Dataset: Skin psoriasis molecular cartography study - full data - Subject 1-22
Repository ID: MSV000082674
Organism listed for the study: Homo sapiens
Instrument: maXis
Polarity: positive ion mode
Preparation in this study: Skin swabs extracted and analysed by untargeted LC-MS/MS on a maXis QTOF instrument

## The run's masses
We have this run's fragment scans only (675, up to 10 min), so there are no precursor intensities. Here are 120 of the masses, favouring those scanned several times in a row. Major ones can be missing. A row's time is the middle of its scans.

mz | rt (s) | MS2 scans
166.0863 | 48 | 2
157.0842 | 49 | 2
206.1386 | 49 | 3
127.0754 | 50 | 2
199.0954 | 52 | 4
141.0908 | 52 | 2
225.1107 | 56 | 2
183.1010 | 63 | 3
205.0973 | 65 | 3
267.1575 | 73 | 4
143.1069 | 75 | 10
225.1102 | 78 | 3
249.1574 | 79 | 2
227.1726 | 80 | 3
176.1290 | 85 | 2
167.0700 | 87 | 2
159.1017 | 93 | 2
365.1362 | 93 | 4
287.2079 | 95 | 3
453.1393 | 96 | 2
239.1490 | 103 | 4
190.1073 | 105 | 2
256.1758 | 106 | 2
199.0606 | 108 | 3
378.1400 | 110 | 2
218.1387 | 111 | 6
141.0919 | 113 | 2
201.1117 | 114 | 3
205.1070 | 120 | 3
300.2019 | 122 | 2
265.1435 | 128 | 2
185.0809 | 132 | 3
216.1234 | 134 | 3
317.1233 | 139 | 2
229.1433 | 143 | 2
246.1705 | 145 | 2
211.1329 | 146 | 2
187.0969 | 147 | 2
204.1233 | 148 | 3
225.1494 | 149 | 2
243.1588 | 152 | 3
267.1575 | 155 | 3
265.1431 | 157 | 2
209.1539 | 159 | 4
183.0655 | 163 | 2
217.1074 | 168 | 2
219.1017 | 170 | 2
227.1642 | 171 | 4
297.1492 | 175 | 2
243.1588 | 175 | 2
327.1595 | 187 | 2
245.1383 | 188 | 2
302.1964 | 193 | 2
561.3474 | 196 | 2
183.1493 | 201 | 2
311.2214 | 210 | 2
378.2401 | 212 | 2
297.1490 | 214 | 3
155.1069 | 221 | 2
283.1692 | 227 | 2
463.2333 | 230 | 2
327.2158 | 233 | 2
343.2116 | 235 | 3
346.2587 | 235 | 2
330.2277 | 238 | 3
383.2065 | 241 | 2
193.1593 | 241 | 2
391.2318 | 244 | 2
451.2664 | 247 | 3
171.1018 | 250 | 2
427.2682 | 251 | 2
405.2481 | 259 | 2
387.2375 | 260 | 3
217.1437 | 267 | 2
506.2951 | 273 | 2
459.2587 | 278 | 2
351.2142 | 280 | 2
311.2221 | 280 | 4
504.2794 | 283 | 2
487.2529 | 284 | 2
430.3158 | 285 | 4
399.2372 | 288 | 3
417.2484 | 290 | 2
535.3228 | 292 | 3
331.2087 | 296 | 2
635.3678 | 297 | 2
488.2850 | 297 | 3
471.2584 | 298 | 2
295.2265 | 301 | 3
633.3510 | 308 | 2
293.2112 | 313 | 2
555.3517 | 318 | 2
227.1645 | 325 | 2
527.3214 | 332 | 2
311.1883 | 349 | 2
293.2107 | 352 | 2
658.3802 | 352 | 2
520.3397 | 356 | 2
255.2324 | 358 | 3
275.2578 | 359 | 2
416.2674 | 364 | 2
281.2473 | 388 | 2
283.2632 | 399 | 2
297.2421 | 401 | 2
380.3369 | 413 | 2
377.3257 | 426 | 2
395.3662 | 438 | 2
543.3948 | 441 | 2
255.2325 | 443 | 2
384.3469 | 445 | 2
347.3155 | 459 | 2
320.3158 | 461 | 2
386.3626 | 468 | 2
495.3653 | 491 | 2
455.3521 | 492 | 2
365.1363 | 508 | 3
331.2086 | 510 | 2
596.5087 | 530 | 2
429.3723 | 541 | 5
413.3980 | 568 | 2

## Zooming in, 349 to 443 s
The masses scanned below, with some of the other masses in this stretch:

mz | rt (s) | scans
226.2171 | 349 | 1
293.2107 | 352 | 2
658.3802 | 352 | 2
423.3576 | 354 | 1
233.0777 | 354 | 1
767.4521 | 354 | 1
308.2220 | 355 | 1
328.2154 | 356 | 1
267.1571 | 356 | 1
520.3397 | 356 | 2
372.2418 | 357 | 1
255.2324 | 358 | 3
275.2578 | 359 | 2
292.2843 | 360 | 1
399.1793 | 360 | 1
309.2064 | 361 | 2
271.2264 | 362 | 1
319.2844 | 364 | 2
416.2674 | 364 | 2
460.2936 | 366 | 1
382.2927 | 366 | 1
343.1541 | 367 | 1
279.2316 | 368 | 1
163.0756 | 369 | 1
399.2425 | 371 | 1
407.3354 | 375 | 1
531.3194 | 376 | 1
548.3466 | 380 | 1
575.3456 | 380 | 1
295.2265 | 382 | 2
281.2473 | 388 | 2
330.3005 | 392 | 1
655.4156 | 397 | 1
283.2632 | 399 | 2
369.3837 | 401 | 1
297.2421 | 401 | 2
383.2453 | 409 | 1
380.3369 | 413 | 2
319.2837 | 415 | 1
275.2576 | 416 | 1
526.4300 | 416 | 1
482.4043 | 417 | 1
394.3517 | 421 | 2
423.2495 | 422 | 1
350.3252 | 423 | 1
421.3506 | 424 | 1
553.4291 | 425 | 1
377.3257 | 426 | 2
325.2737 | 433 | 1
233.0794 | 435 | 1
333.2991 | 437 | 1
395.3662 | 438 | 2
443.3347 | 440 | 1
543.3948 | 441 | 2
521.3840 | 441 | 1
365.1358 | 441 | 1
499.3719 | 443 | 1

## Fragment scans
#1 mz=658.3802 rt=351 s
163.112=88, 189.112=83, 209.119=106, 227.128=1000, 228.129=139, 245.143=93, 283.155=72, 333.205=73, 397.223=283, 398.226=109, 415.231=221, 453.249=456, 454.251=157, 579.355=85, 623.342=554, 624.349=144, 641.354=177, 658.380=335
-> Likely formula C33H52O12 ([M+NH4]+, ion C33H56NO12+).
Peak formulas, by exact mass: 658.380 = C33H56NO12+ precursor; 641.354 = C33H53O12+ (NH3 lost); 624.349 = C33H52O11+•; 623.342 = C33H51O11+ (H2O + NH3 lost); 579.355 = C32H51O9+ (CH5NO3 lost); 453.249 = C24H37O8+; 415.231 = C21H35O8+; 397.223 = C21H33O7+; 333.205 = C20H29O4+; 283.155 = C15H23O5+; 227.128 = C12H19O4+; 209.119 = C12H17O3+; 189.112 = C9H17O4+; 163.112 = C11H15O+

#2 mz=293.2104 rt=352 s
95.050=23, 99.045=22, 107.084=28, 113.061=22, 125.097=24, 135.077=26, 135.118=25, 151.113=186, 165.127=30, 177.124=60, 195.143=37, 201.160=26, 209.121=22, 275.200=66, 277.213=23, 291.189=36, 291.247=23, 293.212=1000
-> Ion formula C18H29O3+; adduct and structure open.
Peak formulas, by exact mass: 293.212 = C18H29O3+ precursor; 275.200 = C18H27O2+ (H2O lost); 165.127 = C11H17O+; 151.113 = C10H15O+; 135.118 = C10H15+; 125.097 = C8H13O+; 113.061 = C6H9O2+; 99.045 = C5H7O2+; 95.050 = C6H7O+

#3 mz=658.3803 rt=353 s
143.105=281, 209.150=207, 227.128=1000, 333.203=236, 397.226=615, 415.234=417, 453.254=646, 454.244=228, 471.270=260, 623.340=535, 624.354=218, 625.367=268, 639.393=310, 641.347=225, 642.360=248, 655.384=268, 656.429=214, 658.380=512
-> Ion formula C33H56NO12+; adduct and structure open. A better scan would help confirm this.
Peak formulas, by exact mass: 658.380 = C33H56NO12+ precursor; 642.360 = C33H54O12+•; 624.354 = C33H52O11+•; 623.340 = C33H51O11+ (H2O + NH3 lost); 454.244 = C23H36NO8+; 415.234 = C21H35O8+; 397.226 = C21H33O7+; 227.128 = C12H19O4+

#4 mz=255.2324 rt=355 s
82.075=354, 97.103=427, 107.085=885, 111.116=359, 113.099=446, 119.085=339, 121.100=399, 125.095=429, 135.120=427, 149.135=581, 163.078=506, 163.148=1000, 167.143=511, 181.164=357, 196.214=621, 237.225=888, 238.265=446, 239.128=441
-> Tentative composition C16H31O2+. Much of the strong signal is not assigned to this ion.

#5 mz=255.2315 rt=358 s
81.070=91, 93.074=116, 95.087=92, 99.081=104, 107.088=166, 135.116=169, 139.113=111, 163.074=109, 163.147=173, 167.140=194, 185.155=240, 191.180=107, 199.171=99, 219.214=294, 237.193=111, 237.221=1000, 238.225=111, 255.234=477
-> Ion formula C16H31O2+; adduct and structure open.
Peak formulas, by exact mass: 255.234 = C16H31O2+ precursor; 237.221 = C16H29O+ (H2O lost); 199.171 = C12H23O2+ (C4H8 lost); 191.180 = C14H23+; 185.155 = C11H21O2+ (C5H10 lost); 139.113 = C9H15O+; 135.116 = C10H15+; 99.081 = C6H11O+; 95.087 = C7H11+; 81.070 = C6H9+

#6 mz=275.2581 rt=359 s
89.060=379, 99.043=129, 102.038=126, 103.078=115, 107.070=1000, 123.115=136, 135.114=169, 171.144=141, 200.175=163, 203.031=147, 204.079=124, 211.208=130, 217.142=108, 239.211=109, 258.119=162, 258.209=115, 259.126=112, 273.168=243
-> Tentative composition C16H35O3+.

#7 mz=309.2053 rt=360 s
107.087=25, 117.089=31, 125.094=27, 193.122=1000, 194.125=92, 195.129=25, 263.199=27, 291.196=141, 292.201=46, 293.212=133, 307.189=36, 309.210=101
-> Ion formula C18H29O4+; adduct and structure open.
Peak formulas, by exact mass: 309.210 = C18H29O4+ precursor; 291.196 = C18H27O3+ (H2O lost); 193.122 = C12H17O2+

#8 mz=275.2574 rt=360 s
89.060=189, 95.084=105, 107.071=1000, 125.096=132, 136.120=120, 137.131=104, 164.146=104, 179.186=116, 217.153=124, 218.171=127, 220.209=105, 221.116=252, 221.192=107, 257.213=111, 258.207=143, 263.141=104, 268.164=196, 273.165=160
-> Tentative composition C16H35O3+.

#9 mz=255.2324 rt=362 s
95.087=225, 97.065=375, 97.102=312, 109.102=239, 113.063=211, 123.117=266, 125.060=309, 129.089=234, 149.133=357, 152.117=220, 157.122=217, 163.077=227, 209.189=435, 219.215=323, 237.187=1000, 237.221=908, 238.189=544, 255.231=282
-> Ion formula C16H31O2+; adduct and structure open.

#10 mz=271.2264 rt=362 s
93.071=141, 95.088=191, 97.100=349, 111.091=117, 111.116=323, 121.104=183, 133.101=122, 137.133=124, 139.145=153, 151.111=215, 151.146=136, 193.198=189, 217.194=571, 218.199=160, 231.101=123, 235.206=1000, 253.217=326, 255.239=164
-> Ion formula C16H31O3+; adduct and structure open.
Peak formulas, by exact mass: 253.217 = C16H29O2+ (H2O lost); 235.206 = C16H27O+ (2 H2O lost); 217.194 = C16H25+ (3 H2O lost); 137.133 = C10H17+; 133.101 = C10H13+; 97.100 = C7H13+; 93.071 = C7H9+

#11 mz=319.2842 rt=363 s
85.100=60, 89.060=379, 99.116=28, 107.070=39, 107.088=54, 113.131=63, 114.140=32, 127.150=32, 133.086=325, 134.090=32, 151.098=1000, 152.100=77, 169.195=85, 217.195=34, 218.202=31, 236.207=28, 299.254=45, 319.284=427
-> Ion formula C18H39O4+; adduct and structure open. Likely class: Organooxygen compounds.
Peak formulas, by exact mass: 319.284 = C18H39O4+ precursor; 169.195 = C12H25+; 151.098 = C6H15O4+

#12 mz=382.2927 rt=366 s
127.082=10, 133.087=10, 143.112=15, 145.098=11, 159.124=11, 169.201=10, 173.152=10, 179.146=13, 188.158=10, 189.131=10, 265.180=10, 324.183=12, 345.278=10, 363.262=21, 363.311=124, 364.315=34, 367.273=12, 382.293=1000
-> By mass alone: 159.124 C6H15N4O+.

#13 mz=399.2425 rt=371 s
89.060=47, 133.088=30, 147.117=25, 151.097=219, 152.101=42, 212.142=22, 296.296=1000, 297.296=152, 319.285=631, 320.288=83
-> Likely formula C18H38O7S ([M+H]+, ion C18H39O7S+). Much of the strong signal is not assigned to this ion.

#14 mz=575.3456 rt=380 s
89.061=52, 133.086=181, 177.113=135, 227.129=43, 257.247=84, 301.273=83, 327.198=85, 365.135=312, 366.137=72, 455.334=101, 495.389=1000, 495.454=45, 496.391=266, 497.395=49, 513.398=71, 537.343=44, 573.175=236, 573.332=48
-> Tentative composition C26H55O11S+.
Peak formulas, by exact mass: 495.389 = C26H55O8+ (SO3 lost); 301.273 = C18H37O3+; 257.247 = C16H33O2+; 227.129 = C12H19O4+; 177.113 = C8H17O4+; 133.086 = C6H13O3+; 89.061 = C4H9O2+
Candidates for C26H54O11S [M+H]+, with the chance of each: CCCCCCCCCCCCOCCOCCOCCOCCOCCOCCOCCOS(=O)(=O)O, p=52%; none of these, p=48%

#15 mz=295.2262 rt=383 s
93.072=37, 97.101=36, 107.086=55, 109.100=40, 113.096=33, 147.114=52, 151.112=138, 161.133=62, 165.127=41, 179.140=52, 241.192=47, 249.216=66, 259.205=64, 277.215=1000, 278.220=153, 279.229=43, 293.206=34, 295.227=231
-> Ion formula C18H31O3+; adduct and structure open.
Peak formulas, by exact mass: 295.227 = C18H31O3+ precursor; 277.215 = C18H29O2+ (H2O lost); 259.205 = C18H27O+ (2 H2O lost); 165.127 = C11H17O+; 161.133 = C12H17+; 151.112 = C10H15O+; 107.086 = C8H11+

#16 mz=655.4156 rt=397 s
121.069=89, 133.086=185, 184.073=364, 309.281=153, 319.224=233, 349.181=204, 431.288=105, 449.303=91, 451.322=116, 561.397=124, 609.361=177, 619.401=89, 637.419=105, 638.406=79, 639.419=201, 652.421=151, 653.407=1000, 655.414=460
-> Unassigned.

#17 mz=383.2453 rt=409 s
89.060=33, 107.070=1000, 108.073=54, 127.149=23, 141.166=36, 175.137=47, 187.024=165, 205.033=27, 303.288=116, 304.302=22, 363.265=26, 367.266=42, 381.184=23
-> Likely 2-(2-tetradecoxyethoxy)ethyl hydrogen sulfate, CCCCCCCCCCCCCCOCCOCCOS(=O)(=O)O or a close isomer (C18H38O6S, [M+H]+). Likely class: Organic sulfuric acids and derivatives.
Peak formulas, by exact mass: 303.288 = C18H39O3+ (SO3 lost); 107.070 = C4H11O3+

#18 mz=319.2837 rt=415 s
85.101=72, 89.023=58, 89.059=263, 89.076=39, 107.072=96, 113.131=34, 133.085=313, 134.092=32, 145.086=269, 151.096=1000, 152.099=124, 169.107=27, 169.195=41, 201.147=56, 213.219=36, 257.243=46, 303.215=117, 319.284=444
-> Likely formula C18H38O4 ([M+H]+, ion C18H39O4+). Likely class: Organooxygen compounds.
Peak formulas, by exact mass: 319.284 = C18H39O4+ precursor; 169.195 = C12H25+; 151.096 = C6H15O4+; 145.086 = C7H13O3+; 107.072 = C4H11O3+; 89.023 = C3H5O3+; 85.101 = C6H13+

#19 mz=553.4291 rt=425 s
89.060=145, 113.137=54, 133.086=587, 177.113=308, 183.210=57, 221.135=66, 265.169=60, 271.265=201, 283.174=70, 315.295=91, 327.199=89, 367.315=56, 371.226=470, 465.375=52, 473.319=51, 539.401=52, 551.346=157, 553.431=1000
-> Tentative composition C29H61O9+. Likely class: Organooxygen compounds.
Peak formulas, by exact mass: 553.431 = C29H61O9+ precursor; 371.226 = C16H35O9+; 283.174 = C12H27O7+; 271.265 = C17H35O2+; 183.210 = C13H27+; 177.113 = C8H17O4+; 133.086 = C6H13O3+; 89.060 = C4H9O2+
Candidates for C29H60O9 [M+H]+, with the chance of each: CCCCCCCCCCCCCOCCOCCOCCOCCOCCOCCOCCOCCO, p=12%; CC(C)CCCCCCCCCCOCCOCCOCCOCCOCCOCCOCCOCCO, p=7%; none of these, p=81%

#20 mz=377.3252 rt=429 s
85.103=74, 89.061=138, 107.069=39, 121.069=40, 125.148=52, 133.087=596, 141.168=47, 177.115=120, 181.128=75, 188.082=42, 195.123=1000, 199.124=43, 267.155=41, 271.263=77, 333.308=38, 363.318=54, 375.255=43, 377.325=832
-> Likely formula C21H44O5 ([M+H]+, ion C21H45O5+). A better scan would help confirm this.
Peak formulas, by exact mass: 377.325 = C21H45O5+ precursor; 271.263 = C17H35O2+; 195.123 = C8H19O5+

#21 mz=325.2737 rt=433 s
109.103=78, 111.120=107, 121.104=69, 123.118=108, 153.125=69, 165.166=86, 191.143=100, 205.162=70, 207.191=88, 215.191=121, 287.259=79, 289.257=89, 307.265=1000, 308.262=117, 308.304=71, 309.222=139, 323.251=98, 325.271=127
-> Tentatively CC(CCC1C(C)(O)CCC2C(C)(C)CCCC21C)CC(=O)O or a related isomer (C20H36O3, [M+H]+).
Peak formulas, by exact mass: 325.271 = C20H37O3+ precursor; 307.265 = C20H35O2+ (H2O lost); 287.259 = C17H35O3+ (C3H2 lost); 123.118 = C9H15+; 109.103 = C8H13+
Candidates for C20H36O3 [M+H]+, with the chance of each: CC(CCC1C(C)(O)CCC2C(C)(C)CCCC21C)CC(=O)O, p=43%; none of these, p=57%

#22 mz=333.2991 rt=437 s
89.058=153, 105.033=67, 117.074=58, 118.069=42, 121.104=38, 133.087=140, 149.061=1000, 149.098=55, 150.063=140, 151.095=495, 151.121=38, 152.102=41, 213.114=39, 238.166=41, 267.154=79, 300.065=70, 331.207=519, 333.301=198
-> Tentative composition C19H41O4+. A better scan would help confirm this.

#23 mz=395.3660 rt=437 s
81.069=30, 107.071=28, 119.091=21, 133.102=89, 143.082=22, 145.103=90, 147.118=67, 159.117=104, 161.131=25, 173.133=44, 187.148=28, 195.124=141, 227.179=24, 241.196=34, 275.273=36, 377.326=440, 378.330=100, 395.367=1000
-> Tentative composition C29H47+. A better scan would help confirm this.

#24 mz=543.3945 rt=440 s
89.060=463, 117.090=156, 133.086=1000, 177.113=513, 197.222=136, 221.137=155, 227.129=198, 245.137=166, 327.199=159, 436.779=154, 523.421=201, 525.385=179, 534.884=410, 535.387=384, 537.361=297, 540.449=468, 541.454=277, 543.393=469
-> Neutral losses: H2O to 525.385. By mass alone: 89.060 C4H9O2+.

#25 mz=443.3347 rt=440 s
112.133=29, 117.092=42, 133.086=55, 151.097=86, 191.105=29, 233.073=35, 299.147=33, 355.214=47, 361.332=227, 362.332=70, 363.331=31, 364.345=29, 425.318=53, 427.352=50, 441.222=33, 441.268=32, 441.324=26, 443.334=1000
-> Tentative composition C23H48NaO6+. Another ion of the same compound would help confirm this.

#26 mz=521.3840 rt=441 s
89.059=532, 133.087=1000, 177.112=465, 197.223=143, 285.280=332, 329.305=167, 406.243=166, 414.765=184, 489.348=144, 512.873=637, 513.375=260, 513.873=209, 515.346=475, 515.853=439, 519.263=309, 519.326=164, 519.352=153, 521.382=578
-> By mass alone: 89.059 C4H9O2+.

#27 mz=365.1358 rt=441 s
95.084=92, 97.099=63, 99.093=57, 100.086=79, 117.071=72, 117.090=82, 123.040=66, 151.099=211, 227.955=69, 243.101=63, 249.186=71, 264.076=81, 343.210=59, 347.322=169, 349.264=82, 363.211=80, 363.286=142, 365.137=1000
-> By mass alone: 117.071 C9H9+, 99.093 C5H11N2+.

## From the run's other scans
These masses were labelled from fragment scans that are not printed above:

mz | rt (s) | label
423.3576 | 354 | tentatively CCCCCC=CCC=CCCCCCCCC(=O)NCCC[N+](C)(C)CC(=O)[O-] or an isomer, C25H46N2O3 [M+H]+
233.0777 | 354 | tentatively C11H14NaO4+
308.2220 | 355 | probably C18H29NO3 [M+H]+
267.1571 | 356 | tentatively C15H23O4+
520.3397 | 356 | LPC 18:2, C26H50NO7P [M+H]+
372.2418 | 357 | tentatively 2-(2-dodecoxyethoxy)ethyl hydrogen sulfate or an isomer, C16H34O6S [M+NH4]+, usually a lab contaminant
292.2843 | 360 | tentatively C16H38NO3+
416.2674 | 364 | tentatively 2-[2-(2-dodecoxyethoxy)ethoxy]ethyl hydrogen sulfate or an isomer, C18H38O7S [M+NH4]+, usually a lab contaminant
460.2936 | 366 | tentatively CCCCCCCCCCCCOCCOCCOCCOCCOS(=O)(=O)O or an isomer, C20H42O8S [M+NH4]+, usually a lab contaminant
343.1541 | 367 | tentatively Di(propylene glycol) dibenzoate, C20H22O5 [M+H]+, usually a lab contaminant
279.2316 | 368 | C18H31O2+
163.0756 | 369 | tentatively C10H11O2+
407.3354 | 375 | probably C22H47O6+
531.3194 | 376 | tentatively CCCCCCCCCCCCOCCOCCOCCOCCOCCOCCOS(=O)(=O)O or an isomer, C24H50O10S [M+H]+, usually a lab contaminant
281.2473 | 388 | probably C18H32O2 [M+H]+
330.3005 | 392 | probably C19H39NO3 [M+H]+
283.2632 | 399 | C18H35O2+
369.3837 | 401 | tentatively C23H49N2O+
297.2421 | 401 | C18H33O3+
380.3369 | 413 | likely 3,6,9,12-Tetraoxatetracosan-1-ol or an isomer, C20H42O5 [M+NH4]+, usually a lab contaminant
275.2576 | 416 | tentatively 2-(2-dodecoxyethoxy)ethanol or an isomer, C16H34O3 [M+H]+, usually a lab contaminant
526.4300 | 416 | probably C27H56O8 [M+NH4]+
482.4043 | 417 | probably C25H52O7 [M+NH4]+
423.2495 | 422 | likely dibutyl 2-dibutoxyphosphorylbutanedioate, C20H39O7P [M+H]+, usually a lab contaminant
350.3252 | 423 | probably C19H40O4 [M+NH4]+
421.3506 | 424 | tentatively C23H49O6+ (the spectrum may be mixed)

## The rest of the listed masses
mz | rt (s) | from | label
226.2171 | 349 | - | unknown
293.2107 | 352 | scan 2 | C18H29O3+
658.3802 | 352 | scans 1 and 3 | probably C33H52O12 [M+NH4]+
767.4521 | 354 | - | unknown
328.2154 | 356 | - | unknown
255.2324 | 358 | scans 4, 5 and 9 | tentatively C16H31O2+ (the spectrum may be mixed)
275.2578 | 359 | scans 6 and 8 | tentatively C16H35O3+
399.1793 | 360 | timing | probably [M+2Na-H]+ of the molecule that gives 372.2418 (tentatively 2-(2-dodecoxyethoxy)ethyl hydrogen sulfate or an isomer), usually a lab contaminant
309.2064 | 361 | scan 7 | C18H29O4+
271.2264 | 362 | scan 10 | C16H31O3+
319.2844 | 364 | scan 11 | C18H39O4+
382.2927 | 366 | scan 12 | unknown
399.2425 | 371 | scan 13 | probably C18H38O7S [M+H]+ (the spectrum may be mixed)
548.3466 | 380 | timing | probably [M+NH4]+ of the molecule that gives 531.3194 (tentatively CCCCCCCCCCCCOCCOCCOCCOCCOCCOCCOS(=O)(=O)O or an isomer), usually a lab contaminant
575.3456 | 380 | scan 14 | tentatively C26H55O11S+
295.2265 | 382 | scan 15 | C18H31O3+
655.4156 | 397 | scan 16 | unknown
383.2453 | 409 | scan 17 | likely 2-(2-tetradecoxyethoxy)ethyl hydrogen sulfate or an isomer, C18H38O6S [M+H]+, usually a lab contaminant
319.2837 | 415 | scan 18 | probably C18H38O4 [M+H]+
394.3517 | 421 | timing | probably [M+NH4]+ of the molecule that gives 377.3257 (C21H44O5)
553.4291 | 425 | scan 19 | tentatively C29H61O9+
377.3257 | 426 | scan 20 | probably C21H44O5 [M+H]+
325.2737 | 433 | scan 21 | tentatively CC(CCC1C(C)(O)CCC2C(C)(C)CCCC21C)CC(=O)O or an isomer, C20H36O3 [M+H]+
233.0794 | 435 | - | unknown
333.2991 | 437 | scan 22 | tentatively C19H41O4+
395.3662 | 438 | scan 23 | tentatively C29H47+
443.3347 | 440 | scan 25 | tentatively C23H48NaO6+
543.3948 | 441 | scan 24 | unknown
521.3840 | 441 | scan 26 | unknown
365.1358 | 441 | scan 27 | unknown
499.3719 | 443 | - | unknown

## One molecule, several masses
- At 357 s, 2 masses probably come from one molecule, tentatively 2-(2-dodecoxyethoxy)ethyl hydrogen sulfate or an isomer (C16H34O6S), usually a lab contaminant: 372.2418 [M+NH4]+ and 399.1793 [M+2Na-H]+.
- At 376 s, 2 masses probably come from one molecule, tentatively CCCCCCCCCCCCOCCOCCOCCOCCOCCOCCOS(=O)(=O)O or an isomer (C24H50O10S), usually a lab contaminant: 531.3194 [M+H]+ and 548.3466 [M+NH4]+.
- At 426 s, 2 masses probably come from one molecule, C21H44O5: 377.3257 [M+H]+ and 394.3517 [M+NH4]+.